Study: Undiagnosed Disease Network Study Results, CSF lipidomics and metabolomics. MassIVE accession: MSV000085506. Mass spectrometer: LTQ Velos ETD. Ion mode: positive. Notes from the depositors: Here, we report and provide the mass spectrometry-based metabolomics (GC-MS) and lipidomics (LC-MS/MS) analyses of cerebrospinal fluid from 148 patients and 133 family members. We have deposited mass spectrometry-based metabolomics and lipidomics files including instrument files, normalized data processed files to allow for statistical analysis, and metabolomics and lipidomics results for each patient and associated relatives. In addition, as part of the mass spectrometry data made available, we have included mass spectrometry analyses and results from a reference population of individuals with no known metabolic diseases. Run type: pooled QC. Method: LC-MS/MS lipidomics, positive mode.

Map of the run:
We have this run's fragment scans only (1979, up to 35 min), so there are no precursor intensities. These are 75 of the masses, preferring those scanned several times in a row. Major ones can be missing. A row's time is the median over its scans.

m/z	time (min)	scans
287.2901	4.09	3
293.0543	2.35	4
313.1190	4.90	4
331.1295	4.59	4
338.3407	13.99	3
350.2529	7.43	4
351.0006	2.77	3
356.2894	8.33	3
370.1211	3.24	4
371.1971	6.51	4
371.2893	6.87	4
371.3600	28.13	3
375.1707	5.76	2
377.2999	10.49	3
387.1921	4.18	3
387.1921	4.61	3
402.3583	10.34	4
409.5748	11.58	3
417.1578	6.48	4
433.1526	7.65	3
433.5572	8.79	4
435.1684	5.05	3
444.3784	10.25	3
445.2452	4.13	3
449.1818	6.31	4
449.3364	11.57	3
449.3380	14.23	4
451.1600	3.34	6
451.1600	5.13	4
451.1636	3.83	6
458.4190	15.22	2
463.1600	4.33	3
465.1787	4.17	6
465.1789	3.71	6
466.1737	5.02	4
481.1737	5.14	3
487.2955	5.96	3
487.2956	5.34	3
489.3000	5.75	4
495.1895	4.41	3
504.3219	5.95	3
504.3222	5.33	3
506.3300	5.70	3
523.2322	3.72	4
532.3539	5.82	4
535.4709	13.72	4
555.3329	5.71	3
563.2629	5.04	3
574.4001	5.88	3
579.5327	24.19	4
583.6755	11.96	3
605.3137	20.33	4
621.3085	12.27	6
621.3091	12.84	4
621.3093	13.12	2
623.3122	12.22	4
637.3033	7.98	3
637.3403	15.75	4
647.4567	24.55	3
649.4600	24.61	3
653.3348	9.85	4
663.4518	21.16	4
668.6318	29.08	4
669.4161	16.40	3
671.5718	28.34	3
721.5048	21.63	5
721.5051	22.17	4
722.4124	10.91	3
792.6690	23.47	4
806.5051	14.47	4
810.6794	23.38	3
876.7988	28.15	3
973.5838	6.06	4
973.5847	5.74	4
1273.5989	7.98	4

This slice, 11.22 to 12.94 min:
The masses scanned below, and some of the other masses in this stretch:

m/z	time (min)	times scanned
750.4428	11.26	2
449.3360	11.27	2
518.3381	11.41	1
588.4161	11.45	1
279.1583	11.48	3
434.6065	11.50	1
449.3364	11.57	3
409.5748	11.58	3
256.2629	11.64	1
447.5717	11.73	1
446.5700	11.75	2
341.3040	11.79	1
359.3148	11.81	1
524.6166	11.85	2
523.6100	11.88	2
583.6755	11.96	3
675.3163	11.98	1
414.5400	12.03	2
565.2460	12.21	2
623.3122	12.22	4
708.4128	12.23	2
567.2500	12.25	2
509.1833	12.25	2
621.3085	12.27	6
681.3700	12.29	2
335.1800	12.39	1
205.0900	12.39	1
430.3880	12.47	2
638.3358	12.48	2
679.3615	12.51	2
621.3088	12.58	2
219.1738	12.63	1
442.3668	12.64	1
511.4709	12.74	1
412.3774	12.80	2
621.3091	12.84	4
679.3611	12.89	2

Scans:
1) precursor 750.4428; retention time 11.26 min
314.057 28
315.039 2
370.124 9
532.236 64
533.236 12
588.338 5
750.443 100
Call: Ion formula probably C44H61N3NaO6+. This scan alone may not settle the call.

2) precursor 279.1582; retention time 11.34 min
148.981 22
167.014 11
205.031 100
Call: Ion formula probably C16H23O4+. Much of the strong signal is not assigned to this ion.

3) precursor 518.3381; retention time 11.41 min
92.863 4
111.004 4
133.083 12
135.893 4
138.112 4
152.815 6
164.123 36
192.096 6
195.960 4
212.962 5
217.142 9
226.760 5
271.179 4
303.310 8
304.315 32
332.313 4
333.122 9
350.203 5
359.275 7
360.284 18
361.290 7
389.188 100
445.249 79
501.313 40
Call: Ion formula probably C30H49NO4P+. This ion alone may not settle the call.
Fragment ions:
- 389.188 C22H30O4P+
- 445.249 C26H38O4P+ (loss of C4H11N)
- 501.313 C30H46O4P+ (loss of NH3)

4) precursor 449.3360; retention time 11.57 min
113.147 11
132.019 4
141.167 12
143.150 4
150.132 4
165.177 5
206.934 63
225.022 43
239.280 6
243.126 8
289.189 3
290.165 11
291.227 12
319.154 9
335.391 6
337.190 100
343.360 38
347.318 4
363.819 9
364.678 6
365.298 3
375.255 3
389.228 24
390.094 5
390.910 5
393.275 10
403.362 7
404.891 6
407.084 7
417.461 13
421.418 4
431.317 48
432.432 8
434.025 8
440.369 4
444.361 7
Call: Ion formula probably C26H45N2O4+. This scan alone may not settle the call. Much of the strong signal is not assigned to this ion.

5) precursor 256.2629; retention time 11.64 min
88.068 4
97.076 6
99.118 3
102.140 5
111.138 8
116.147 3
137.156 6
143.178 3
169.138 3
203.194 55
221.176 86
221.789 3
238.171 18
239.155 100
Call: Ion formula probably C16H34NO+. Much of the strong signal is not assigned to this ion.

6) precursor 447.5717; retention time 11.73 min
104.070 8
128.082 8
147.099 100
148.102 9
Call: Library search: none. Formula: undetermined. By mass alone: 128.082 C5H10N3O+, 104.070 C4H10NO2+.

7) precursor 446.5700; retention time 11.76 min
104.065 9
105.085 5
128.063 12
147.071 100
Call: Reads as siloxane background ion. This scan alone may not settle the call.

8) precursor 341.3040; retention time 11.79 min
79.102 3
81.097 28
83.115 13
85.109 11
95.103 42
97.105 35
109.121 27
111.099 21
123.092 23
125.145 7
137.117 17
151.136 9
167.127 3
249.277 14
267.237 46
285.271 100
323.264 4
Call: Ion formula probably C21H41O3+. This scan alone may not settle the call. Much of the strong signal is not assigned to this ion.

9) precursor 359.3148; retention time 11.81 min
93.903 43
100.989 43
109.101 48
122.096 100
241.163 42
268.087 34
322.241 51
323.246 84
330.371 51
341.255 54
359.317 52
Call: Ion formula C21H43O4+; adduct and structure open. This scan alone may not settle the call.

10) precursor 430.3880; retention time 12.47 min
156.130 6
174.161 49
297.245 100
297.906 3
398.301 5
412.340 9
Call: Ion formula C25H52NO4+; adduct and structure open. This scan alone may not settle the call.

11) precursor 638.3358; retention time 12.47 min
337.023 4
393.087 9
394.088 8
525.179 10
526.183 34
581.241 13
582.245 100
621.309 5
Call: Ion formula probably C33H54NO7P2+. This ion alone may not settle the call. Much of the strong signal is not assigned to this ion.

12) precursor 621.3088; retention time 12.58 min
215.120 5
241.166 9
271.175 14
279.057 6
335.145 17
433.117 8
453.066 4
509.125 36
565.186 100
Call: Ion formula C33H51O7P2+; adduct and structure open. This scan alone may not settle the call. Much of the strong signal is not assigned to this ion.

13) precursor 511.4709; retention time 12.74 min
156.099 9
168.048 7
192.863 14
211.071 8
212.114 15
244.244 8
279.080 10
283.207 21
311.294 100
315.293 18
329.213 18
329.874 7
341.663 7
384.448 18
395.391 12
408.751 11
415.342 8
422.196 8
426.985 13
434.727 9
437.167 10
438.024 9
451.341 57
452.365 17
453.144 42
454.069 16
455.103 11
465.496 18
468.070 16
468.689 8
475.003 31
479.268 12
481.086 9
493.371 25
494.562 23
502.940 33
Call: Ion formula probably C32H63O4+.

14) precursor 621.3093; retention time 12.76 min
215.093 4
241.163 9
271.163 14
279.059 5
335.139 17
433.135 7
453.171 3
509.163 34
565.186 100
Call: Ion formula C33H51O7P2+; adduct and structure open. This scan alone may not settle the call. Much of the strong signal is not assigned to this ion.

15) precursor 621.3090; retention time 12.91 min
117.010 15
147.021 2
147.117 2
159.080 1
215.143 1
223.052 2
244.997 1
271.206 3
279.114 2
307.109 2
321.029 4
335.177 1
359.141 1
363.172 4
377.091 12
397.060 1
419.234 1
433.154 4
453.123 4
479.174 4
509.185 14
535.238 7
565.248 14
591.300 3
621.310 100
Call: Ion formula probably C33H51O7P2+. This scan alone may not settle the call.
Structure candidates for C33H50O7P2 [M+H]+, most likely first:
- CC(C)(C)c1ccc(OP2OCC3(CO2)COP(=O)(Oc2ccc(C(C)(C)C)cc2C(C)(C)C)OC3)c(C(C)(C)C)c1 (0.22)
- other (0.78)
Fragment ions:
- 147.021 C5H8O3P+
- 147.117 C11H15+
- 215.143 C15H19O+
- 223.052 C11H12O3P+
- 244.997 C5H11O7P2+
- 271.206 C19H27O+
- 279.114 C15H20O3P+
- 307.109 C16H20O4P+
- 321.029 C11H15O7P2+
- 335.177 C19H28O3P+
- 359.141 C20H24O4P+
- 363.172 C20H28O4P+
- 377.091 C15H23O7P2+
- 397.060 C17H19O7P2+
- 433.154 C19H31O7P2+
- 453.123 C21H27O7P2+
- 479.174 C24H33O6P2+
- 509.185 C25H35O7P2+
- 535.238 C28H41O6P2+ (loss of C5H10O)
- 565.248 C29H43O7P2+ (loss of C4H8)
- 591.300 C32H49O6P2+ (loss of CH2O)
- 621.310 precursor

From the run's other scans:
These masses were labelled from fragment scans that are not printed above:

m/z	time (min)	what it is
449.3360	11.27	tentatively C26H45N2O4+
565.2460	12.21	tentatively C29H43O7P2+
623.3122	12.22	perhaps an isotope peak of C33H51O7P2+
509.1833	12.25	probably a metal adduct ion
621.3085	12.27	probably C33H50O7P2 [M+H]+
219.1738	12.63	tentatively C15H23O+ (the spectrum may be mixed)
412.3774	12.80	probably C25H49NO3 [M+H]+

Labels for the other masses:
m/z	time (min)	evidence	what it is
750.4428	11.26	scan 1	tentatively C44H61N3NaO6+
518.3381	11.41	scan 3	tentatively C30H49NO4P+
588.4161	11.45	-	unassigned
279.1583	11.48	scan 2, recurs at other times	tentatively C16H23O4+ (the spectrum may be mixed) (perhaps background, or a peak's tail)
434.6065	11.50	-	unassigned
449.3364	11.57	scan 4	tentatively C26H45N2O4+ (the spectrum may be mixed)
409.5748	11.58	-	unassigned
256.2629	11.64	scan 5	tentatively C16H34NO+ (the spectrum may be mixed)
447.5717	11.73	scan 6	unassigned
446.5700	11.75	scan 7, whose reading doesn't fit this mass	unassigned
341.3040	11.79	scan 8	tentatively C21H41O3+ (the spectrum may be mixed)
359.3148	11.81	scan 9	probably C21H43O4+
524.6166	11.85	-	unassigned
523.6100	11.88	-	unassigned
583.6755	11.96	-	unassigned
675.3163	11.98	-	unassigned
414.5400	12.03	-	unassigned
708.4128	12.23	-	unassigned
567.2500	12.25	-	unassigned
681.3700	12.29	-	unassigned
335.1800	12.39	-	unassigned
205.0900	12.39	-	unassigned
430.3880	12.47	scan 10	probably C25H52NO4+
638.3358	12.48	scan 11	tentatively C33H54NO7P2+ (the spectrum may be mixed)
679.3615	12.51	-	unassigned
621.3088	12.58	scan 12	probably C33H51O7P2+ (the spectrum may be mixed)
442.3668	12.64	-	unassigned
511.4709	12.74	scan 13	tentatively C32H63O4+
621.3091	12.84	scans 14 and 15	probably C33H51O7P2+ (the spectrum may be mixed)
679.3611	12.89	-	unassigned